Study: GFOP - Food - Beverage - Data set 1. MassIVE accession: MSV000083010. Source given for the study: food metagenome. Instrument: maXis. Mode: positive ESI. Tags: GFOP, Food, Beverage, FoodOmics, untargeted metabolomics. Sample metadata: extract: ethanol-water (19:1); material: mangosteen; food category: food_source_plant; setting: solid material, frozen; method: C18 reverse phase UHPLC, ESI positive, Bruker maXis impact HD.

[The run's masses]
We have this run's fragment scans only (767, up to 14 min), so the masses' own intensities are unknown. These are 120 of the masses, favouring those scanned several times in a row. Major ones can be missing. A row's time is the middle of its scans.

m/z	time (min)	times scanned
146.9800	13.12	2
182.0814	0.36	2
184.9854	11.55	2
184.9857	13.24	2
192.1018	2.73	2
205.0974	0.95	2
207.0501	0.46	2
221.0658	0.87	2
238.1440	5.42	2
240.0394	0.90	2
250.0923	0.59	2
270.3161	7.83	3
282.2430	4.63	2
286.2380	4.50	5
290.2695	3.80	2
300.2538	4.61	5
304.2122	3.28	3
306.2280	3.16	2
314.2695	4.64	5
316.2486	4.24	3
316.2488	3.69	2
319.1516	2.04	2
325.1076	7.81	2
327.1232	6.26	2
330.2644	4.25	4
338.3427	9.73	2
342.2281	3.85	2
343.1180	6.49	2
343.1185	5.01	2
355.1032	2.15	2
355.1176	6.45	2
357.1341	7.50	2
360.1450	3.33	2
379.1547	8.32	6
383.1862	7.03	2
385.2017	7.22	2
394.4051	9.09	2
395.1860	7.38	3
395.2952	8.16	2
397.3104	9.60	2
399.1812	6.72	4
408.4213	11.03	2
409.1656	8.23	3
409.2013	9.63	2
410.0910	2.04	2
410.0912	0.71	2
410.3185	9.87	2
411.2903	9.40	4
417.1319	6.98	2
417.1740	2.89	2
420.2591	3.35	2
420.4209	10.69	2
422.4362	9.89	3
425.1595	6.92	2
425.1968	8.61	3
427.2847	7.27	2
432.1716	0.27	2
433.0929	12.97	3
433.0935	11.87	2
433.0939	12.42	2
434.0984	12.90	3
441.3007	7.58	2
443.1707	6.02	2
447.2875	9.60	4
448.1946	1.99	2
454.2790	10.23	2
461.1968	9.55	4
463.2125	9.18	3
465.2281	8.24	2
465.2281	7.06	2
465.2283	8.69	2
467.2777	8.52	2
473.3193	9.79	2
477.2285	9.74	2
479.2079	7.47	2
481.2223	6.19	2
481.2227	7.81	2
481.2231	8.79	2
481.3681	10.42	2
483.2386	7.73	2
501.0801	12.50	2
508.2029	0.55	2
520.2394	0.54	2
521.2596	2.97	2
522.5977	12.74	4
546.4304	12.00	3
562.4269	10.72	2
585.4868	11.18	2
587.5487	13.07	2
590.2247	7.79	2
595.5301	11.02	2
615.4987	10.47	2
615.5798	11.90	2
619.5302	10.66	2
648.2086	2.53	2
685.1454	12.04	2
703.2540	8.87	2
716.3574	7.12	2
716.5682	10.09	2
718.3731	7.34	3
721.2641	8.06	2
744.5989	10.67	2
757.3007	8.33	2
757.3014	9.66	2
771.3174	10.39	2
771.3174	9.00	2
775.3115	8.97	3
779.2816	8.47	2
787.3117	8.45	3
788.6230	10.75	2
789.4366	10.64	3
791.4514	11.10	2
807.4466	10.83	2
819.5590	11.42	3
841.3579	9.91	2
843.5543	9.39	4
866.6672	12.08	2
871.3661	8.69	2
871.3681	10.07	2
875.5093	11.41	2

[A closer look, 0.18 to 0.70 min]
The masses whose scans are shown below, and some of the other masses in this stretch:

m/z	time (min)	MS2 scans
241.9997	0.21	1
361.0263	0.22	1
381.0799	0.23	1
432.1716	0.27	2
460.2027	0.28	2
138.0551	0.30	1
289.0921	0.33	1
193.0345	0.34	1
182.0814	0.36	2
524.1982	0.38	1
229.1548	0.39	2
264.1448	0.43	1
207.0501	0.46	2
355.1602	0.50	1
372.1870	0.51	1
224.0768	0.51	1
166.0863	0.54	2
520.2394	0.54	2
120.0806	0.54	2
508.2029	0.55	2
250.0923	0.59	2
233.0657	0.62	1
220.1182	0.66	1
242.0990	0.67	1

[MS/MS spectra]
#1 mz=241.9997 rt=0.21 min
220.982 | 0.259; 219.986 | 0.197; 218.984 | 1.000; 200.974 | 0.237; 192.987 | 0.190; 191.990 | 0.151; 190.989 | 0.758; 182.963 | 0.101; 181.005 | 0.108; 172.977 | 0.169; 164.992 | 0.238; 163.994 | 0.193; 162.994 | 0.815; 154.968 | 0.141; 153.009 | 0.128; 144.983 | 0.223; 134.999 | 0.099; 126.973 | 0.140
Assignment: Reads as inorganic or metal-containing ion. A better scan would help confirm this. Confidence 0.78.

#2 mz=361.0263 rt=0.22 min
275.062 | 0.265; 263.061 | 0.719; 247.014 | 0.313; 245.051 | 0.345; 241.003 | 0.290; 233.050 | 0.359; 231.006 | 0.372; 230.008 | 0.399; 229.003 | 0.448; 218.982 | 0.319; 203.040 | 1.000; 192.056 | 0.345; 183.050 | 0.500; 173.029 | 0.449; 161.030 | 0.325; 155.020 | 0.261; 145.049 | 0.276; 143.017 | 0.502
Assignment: Reads as inorganic or metal-containing ion. A better scan would help confirm this. Confidence 0.78.

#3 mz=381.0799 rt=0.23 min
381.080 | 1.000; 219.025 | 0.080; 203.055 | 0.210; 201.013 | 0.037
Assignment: The ion is C15H18NaO10+. A better scan would help confirm this. Confidence 0.94.
Annotated peaks:
  203.055 C8H11O6+
  381.080 C15H18NaO10+ precursor

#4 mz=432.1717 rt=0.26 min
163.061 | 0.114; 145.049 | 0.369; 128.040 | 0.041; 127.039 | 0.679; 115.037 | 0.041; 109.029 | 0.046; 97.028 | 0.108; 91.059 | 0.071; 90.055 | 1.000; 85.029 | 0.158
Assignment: Tentative composition C15H30NO13+. Confidence 0.58.
Annotated peaks:
  85.029 C4H5O2+
  97.028 C5H5O2+
  109.029 C6H5O2+
  127.039 C6H7O3+
  145.049 C6H9O4+
  163.061 C6H11O5+

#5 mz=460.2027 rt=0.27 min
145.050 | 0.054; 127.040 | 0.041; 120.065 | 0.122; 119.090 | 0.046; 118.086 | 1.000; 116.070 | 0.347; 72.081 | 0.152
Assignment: Low-mass fragments fit 120.065 C4H10NO3+, 118.086 C5H12NO2+, 72.081 C4H10N+. No confident formula. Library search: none.

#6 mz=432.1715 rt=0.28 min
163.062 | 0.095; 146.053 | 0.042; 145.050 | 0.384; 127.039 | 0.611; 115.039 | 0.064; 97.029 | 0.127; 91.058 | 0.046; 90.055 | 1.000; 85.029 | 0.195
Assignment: Low-mass fragments fit 145.050 C6H9O4+, 115.039 C5H7O3+, 97.029 C5H5O2+, 90.055 C3H8NO2+, 85.029 C4H5O2+. No confident formula. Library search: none.

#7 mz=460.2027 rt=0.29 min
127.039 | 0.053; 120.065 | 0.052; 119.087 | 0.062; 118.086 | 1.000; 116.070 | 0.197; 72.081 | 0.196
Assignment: Low-mass fragments fit 127.039 C6H7O3+, 118.086 C5H12NO2+, 116.070 C5H10NO2+, 72.081 C4H10N+. No confident formula. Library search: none.

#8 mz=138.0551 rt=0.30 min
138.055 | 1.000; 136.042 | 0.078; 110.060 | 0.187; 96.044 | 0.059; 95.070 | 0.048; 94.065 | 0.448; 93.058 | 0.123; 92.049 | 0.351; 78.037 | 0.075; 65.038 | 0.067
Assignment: The ion is C7H8NO2+. Confidence 1.00.
Annotated peaks:
  65.038 C5H5+
  92.049 C6H6N+
  93.058 C6H7N+•
  94.065 C6H8N+
  96.044 C5H6NO+
  110.060 C6H8NO+
  138.055 C7H8NO2+ precursor

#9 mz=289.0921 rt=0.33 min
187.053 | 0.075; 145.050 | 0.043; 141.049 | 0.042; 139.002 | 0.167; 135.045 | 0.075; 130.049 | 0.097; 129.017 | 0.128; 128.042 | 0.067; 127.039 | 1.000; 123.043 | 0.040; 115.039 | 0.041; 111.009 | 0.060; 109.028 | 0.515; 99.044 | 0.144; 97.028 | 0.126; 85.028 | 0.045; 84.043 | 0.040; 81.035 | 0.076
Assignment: Tentative composition C12H17O8+. A better scan would help confirm this. Confidence 0.84.
Annotated peaks:
  85.028 C4H5O2+
  97.028 C5H5O2+
  99.044 C5H7O2+
  109.028 C6H5O2+
  111.009 C5H3O3+
  115.039 C5H7O3+
  123.043 C7H7O2+
  127.039 C6H7O3+
  135.045 C8H7O2+
  145.050 C6H9O4+

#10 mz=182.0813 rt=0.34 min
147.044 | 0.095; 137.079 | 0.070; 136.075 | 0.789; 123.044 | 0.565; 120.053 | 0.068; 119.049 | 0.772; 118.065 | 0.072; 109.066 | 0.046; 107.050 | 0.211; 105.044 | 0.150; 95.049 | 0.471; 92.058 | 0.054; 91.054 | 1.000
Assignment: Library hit: Tyrosine; C9H11NO3; [M+H]+; NC(Cc1ccc(O)cc1)C(=O)O.
Annotated peaks:
  91.054 C7H7+ benzyl/tropylium
  95.049 C6H7O+ from *c1ccc(O)cc1
  107.050 C7H7O+ hydroxybenzyl
  109.066 C7H9O+ from *Cc1ccc(O)cc1
  118.065 C8H8N+
  119.049 C8H7O+
  123.044 C7H7O2+
  136.075 C8H10NO+ tyrosine immonium
  147.044 C9H7O2+

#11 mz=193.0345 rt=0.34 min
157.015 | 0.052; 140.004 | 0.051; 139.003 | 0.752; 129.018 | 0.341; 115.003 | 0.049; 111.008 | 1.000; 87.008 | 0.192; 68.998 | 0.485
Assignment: Citric acid, C6H8O7, [M+H]+, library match (level 2). SMILES O=C(O)CC(O)(CC(=O)O)C(=O)O.
Annotated peaks:
  68.998 C3HO2+
  87.008 C3H3O3+
  111.008 C5H3O3+
  115.003 C4H3O4+
  129.018 C5H5O4+

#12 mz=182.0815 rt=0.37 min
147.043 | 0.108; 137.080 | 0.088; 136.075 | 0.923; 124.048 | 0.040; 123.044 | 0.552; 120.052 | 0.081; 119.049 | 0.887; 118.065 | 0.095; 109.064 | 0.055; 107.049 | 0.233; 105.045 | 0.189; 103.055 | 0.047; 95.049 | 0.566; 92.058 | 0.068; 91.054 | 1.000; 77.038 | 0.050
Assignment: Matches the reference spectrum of Tyrosine. Formula C9H11NO3, ion [M+H]+, structure NC(Cc1ccc(O)cc1)C(=O)O.
Annotated peaks:
  77.038 C6H5+ phenyl
  91.054 C7H7+ benzyl/tropylium
  95.049 C6H7O+ from *c1ccc(O)cc1
  103.055 C8H7+
  107.049 C7H7O+ hydroxybenzyl
  109.064 C7H9O+ from *Cc1ccc(O)cc1
  118.065 C8H8N+
  119.049 C8H7O+
  123.044 C7H7O2+
  136.075 C8H10NO+ tyrosine immonium

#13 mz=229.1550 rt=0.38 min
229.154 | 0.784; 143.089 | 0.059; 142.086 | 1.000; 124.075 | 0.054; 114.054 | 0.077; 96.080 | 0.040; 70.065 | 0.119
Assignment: [M]+ of C11H21N2O3; best candidate, uncertain: Tmap, CC(C(=O)N1CCCC1C(=O)[O-])[N+](C)(C)C. Confidence 0.69.
Chance of each structure:
  Tmap, CC(C(=O)N1CCCC1C(=O)[O-])[N+](C)(C)C as [M]+, p=0.69
  C[N+](C)(C)CCC(=O)N1CCCC1C(=O)O as [M]+ (in silico), p=0.03
  something else, p=0.28
Annotated peaks:
  70.065 C4H8N+
  96.080 C6H10N+
  142.086 C7H12NO2+
  229.154 C11H21N2O3+ precursor

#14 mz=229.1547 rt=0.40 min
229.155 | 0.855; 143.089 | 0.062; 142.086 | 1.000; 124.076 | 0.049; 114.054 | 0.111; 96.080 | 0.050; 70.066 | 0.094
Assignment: [M]+ of C11H21N2O3; best candidate, uncertain: Tmap, CC(C(=O)N1CCCC1C(=O)[O-])[N+](C)(C)C. Confidence 0.69.
Chance of each structure:
  Tmap, CC(C(=O)N1CCCC1C(=O)[O-])[N+](C)(C)C as [M]+, p=0.69
  C[N+](C)(C)CCC(=O)N1CCCC1C(=O)O as [M]+ (in silico), p=0.03
  something else, p=0.28
Annotated peaks:
  70.066 C4H8N+
  96.080 C6H10N+
  114.054 C5H8NO2+
  124.076 C7H10NO+
  142.086 C7H12NO2+
  229.155 C11H21N2O3+ precursor

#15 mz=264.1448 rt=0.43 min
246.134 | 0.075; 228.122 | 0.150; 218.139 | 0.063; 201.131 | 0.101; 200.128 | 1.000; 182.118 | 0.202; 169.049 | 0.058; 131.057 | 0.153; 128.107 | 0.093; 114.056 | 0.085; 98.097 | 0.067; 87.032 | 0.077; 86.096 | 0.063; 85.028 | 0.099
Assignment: Ion C11H22NO6+, likely [M+H]+ of C11H21NO6; structure open. Confidence 0.97. Likely class: Carboxylic acids and derivatives.
Chance of each structure for C11H21NO6 [M+H]+:
  CC(C)CC(NCC(=O)C(O)C(O)CO)C(=O)O, p=0.19
  CC(C)CC(NCC1(O)OCC(O)C1O)C(=O)O (in silico), p=0.16
  something else, p=0.65
Annotated peaks:
  85.028 C4H5O2+
  86.096 C5H12N+
  98.097 C6H12N+
  114.056 C5H8NO2+
  128.107 C7H14NO+
  169.049 C8H9O4+
  182.118 C10H16NO2+
  200.128 C10H18NO3+
  218.139 C10H20NO4+
  228.122 C11H18NO4+
  246.134 C11H20NO5+

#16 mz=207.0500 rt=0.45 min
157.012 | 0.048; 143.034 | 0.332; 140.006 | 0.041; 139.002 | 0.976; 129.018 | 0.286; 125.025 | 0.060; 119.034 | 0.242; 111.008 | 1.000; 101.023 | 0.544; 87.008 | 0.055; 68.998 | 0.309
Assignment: Ion C7H11O7+, likely [M+H]+ of C7H10O7; structure open. Confidence 1.00.
Chance of each structure for C7H10O7 [M+H]+:
  2-hydroxy-2-(2-methoxy-2-oxoethyl)butanedioic acid, COC(=O)CC(O)(CC(=O)O)C(=O)O, p=0.37
  3-Hydroxy-3-(methoxycarbonyl)pentanedioic acid, COC(=O)C(O)(CC(=O)O)CC(=O)O, p=0.06
  something else, p=0.57
Annotated peaks:
  68.998 C3HO2+
  87.008 C3H3O3+
  101.023 C4H5O3+
  111.008 C5H3O3+
  119.034 C4H7O4+
  129.018 C5H5O4+
  143.034 C6H7O4+
  157.012 C6H5O5+

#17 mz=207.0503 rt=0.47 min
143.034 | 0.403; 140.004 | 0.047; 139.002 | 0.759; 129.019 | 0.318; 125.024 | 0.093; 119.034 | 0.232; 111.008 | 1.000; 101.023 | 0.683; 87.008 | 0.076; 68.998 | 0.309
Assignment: Ion C7H11O7+, likely [M+H]+ of C7H10O7; structure open. Confidence 1.00.
Chance of each structure for C7H10O7 [M+H]+:
  2-hydroxy-2-(2-methoxy-2-oxoethyl)butanedioic acid, COC(=O)CC(O)(CC(=O)O)C(=O)O, p=0.37
  3-Hydroxy-3-(methoxycarbonyl)pentanedioic acid, COC(=O)C(O)(CC(=O)O)CC(=O)O, p=0.06
  something else, p=0.57
Annotated peaks:
  68.998 C3HO2+
  87.008 C3H3O3+
  101.023 C4H5O3+
  111.008 C5H3O3+
  119.034 C4H7O4+
  125.024 C6H5O3+
  129.019 C5H5O4+
  143.034 C6H7O4+

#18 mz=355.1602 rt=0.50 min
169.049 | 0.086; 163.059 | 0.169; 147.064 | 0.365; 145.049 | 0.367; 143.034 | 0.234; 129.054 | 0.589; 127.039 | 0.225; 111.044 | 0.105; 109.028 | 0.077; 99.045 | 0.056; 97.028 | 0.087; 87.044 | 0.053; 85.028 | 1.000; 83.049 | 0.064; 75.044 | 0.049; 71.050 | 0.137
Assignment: Ion C14H27O10+, likely [M+H]+ of C14H26O10; structure open. Confidence 0.94.
Chance of each structure for C14H26O10 [M+H]+:
  Ethyl rutinoside, CCOC1OC(COC2OC(C)C(O)C(O)C2O)C(O)C(O)C1O, p=0.15
  CCOC1OC(CO)C(OC2OC(C)C(O)C(O)C2O)C(O)C1O (in silico), p=0.07
  something else, p=0.78
Annotated peaks:
  71.050 C4H7O+
  75.044 C3H7O2+
  83.049 C5H7O+
  85.028 C4H5O2+
  87.044 C4H7O2+
  97.028 C5H5O2+
  109.028 C6H5O2+
  111.044 C6H7O2+
  127.039 C6H7O3+
  129.054 C6H9O3+
  143.034 C6H7O4+
  145.049 C6H9O4+
  147.064 C6H11O4+
  163.059 C6H11O5+
  169.049 C8H9O4+

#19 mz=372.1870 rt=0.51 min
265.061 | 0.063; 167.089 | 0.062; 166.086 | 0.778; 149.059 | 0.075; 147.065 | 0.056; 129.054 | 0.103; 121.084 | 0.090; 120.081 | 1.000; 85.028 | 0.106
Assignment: Comes out with scan 18, and the two masses fit one molecule, C14H26O10, as [M+H]+ there and [M+NH4]+ here. The ion is then C14H30NO10+.
Annotated peaks:
  85.028 C4H5O2+
  129.054 C6H9O3+
  147.065 C6H11O4+
  149.059 C9H9O2+
  166.086 C9H12NO2+

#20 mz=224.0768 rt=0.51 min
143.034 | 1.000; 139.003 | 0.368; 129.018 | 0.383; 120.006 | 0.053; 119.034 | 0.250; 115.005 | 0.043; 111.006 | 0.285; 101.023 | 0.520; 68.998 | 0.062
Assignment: Comes out with scan 16, and the two masses fit one molecule, C7H10O7, as [M+H]+ there and [M+NH4]+ here. So this ion is probably C7H14NO7+.
Chance of each structure for C7H10O7 [M+NH4]+:
  3-Hydroxy-3-(methoxycarbonyl)pentanedioic acid, COC(=O)C(O)(CC(=O)O)CC(=O)O, p=0.11
  2-hydroxy-2-(2-methoxy-2-oxoethyl)butanedioic acid, COC(=O)CC(O)(CC(=O)O)C(=O)O, p=0.08
  something else, p=0.81
Annotated peaks:
  68.998 C3HO2+
  101.023 C4H5O3+
  119.034 C4H7O4+
  129.018 C5H5O4+
  143.034 C6H7O4+

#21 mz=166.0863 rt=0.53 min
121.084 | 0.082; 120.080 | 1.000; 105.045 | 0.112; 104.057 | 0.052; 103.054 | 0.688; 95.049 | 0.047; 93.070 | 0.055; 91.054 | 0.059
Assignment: Neutral formula C9H11NO2 ([M+H]+); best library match Phenylalanine, SMILES NC(Cc1ccccc1)C(=O)O.
Annotated peaks:
  91.054 C7H7+ benzyl/tropylium
  93.070 C7H9+ from *Cc1ccccc1
  95.049 C6H7O+
  103.054 C8H7+
  120.080 C8H10N+ phenylalanine immonium

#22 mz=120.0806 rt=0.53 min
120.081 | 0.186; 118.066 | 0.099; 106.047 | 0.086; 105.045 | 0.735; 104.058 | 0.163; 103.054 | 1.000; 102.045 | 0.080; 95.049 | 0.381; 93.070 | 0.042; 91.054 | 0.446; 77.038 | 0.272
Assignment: The ion is C8H10N+. Possibly formed in the source. Confidence 1.00.
Annotated peaks:
  77.038 C6H5+
  91.054 C7H7+
  93.070 C7H9+
  103.054 C8H7+
  120.081 C8H10N+ precursor

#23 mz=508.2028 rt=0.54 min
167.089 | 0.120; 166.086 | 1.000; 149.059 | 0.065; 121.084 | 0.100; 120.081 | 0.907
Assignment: Tentative composition C21H34NO13+. This ion alone may not settle the call. Confidence 0.52.
Annotated peaks:
  120.081 C8H10N+
  149.059 C9H9O2+
  166.086 C9H12NO2+

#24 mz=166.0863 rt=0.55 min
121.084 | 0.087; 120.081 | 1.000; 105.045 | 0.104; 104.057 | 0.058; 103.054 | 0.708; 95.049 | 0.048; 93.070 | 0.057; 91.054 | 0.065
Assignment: Phenylalanine, C9H11NO2, [M+H]+, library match (level 2). SMILES NC(Cc1ccccc1)C(=O)O.
Annotated peaks:
  91.054 C7H7+ benzyl/tropylium
  93.070 C7H9+ from *Cc1ccccc1
  95.049 C6H7O+
  103.054 C8H7+
  120.081 C8H10N+ phenylalanine immonium

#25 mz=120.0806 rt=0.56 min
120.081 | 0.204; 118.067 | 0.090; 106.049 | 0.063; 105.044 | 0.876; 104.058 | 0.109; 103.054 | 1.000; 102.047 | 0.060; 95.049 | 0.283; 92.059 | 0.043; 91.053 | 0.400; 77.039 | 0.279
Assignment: The ion is C8H10N+. A better scan would help confirm this. Confidence 0.98.
Annotated peaks:
  77.039 C6H5+
  91.053 C7H7+
  103.054 C8H7+
  120.081 C8H10N+ precursor

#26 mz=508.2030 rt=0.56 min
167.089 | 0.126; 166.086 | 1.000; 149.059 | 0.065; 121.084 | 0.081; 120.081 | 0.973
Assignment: Tentative composition C21H34NO13+. This ion alone may not settle the call. Confidence 0.73.
Annotated peaks:
  120.081 C8H10N+
  149.059 C9H9O2+
  166.086 C9H12NO2+

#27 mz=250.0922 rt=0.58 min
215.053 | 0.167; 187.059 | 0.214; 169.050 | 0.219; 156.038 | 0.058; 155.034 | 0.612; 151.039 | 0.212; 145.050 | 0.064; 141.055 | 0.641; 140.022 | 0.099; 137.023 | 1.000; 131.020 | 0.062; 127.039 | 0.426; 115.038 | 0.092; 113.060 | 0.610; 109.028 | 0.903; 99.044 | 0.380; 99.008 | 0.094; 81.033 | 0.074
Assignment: Ion C9H16NO7+, likely [M+NH4]+ of C9H12O7; structure open. Confidence 1.00.
Annotated peaks:
  81.033 C5H5O+
  99.008 C4H3O3+
  99.044 C5H7O2+
  109.028 C6H5O2+
  113.060 C6H9O2+
  115.038 C5H7O3+
  127.039 C6H7O3+
  137.023 C7H5O3+
  141.055 C7H9O3+
  145.050 C6H9O4+
  151.039 C8H7O3+
  155.034 C7H7O4+
  169.050 C8H9O4+
  187.059 C8H11O5+

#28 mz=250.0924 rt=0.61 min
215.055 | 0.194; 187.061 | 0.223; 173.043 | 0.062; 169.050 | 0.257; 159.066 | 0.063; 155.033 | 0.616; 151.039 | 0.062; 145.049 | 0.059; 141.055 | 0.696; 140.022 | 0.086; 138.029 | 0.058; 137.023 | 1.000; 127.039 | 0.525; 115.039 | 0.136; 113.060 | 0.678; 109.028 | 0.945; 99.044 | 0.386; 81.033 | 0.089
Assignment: Ion C9H16NO7+, likely [M+NH4]+ of C9H12O7; structure open. Confidence 1.00.
Annotated peaks:
  81.033 C5H5O+
  99.044 C5H7O2+
  109.028 C6H5O2+
  113.060 C6H9O2+
  115.039 C5H7O3+
  127.039 C6H7O3+
  137.023 C7H5O3+
  141.055 C7H9O3+
  145.049 C6H9O4+
  151.039 C8H7O3+
  155.033 C7H7O4+
  159.066 C7H11O4+
  169.050 C8H9O4+
  187.061 C8H11O5+
  215.055 C9H11O6+

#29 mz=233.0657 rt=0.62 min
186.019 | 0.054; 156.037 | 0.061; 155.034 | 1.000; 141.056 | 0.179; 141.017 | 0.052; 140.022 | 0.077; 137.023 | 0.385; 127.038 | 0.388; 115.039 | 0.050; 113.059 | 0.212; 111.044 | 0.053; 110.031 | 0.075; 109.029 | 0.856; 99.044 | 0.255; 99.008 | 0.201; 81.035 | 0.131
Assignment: Comes out with scan 27, and the two masses fit one molecule, C9H12O7, as [M+NH4]+ there and [M+H]+ here. The ion is then C9H13O7+.
Annotated peaks:
  99.008 C4H3O3+
  99.044 C5H7O2+
  109.029 C6H5O2+
  111.044 C6H7O2+
  113.059 C6H9O2+
  115.039 C5H7O3+
  127.038 C6H7O3+
  137.023 C7H5O3+
  141.017 C6H5O4+
  155.034 C7H7O4+

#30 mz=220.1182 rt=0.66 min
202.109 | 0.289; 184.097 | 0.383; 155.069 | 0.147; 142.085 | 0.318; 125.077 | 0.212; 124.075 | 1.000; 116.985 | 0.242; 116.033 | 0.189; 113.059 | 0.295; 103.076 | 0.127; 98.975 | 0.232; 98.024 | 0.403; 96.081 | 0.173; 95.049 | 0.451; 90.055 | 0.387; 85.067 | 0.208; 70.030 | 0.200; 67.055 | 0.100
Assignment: C9H17NO5, seen as [M+H]+; assigned to pantothenic acid, CC(C)(CO)C(O)C(=O)NCCC(=O)O. Confidence 0.93.
Chance of each structure for C9H17NO5 [M+H]+:
  pantothenic acid, CC(C)(CO)C(O)C(=O)NCCC(=O)O, p=0.93
  something else, p=0.07
Annotated peaks:
  67.055 C5H7+
  90.055 C3H8NO2+
  95.049 C6H7O+
  96.081 C6H10N+
  98.024 C4H4NO2+
  103.076 C5H11O2+ from *C(O)C(C)(C)CO
  113.059 C6H9O2+
  124.075 C7H10NO+
  142.085 C7H12NO2+
  184.097 C9H14NO3+

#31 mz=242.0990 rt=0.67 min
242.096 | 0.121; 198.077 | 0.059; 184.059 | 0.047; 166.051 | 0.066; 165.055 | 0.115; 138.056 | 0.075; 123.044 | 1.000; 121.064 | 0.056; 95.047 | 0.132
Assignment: [M+Na]+ of C9H17NO5, probably pantothenic acid, CC(C)(CO)C(O)C(=O)NCCC(=O)O. This ion alone may not settle the call. Confidence 0.79.
Annotated peaks:
  95.047 C4H8NaO+
  121.064 C8H9O+
  123.044 C7H7O2+
  138.056 C7H8NO2+
  165.055 C9H9O3+
  184.059 C6H11NNaO4+

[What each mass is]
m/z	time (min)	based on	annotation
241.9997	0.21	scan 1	probably an inorganic or metal-containing ion
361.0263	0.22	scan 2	probably an inorganic or metal-containing ion
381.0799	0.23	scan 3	probably C15H18NaO10+
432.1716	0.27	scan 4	tentatively C15H30NO13+
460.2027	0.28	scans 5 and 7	unlabelled
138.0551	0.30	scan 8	C7H8NO2+
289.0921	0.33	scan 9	tentatively C12H17O8+
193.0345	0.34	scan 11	putatively Citric acid, C6H8O7 [M+H]+
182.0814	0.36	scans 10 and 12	putatively Tyrosine, C9H11NO3 [M+H]+
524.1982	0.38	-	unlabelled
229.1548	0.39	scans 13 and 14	tentatively Tmap, C11H21N2O3 [M]+
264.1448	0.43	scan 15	probably C11H21NO6 [M+H]+
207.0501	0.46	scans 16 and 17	probably C7H10O7 [M+H]+
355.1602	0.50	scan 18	probably C14H26O10 [M+H]+
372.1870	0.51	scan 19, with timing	probably [M+NH4]+ of the molecule that gives 355.1602 (C14H26O10)
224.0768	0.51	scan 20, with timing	probably [M+NH4]+ of the molecule that gives 207.0501 (C7H10O7)
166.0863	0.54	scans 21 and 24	putatively Phenylalanine, C9H11NO2 [M+H]+
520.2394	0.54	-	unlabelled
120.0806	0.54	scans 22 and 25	C8H10N+
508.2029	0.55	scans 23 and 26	tentatively C21H34NO13+
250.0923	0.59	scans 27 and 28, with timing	probably [M+NH4]+ of the molecule that gives 233.0657 (C9H12O7)
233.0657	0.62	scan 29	probably C9H12O7 [M+H]+
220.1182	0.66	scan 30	pantothenic acid, C9H17NO5 [M+H]+
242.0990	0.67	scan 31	likely pantothenic acid, C9H17NO5 [M+Na]+

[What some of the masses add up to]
- At 0.46 min, 2 masses probably come from one molecule, C7H10O7: 207.0501 [M+H]+ and 224.0768 [M+NH4]+.
- At 0.50 min, 2 masses probably come from one molecule, C14H26O10: 355.1602 [M+H]+ and 372.1870 [M+NH4]+.
- At 0.62 min, 2 masses probably come from one molecule, C9H12O7: 233.0657 [M+H]+ and 250.0923 [M+NH4]+.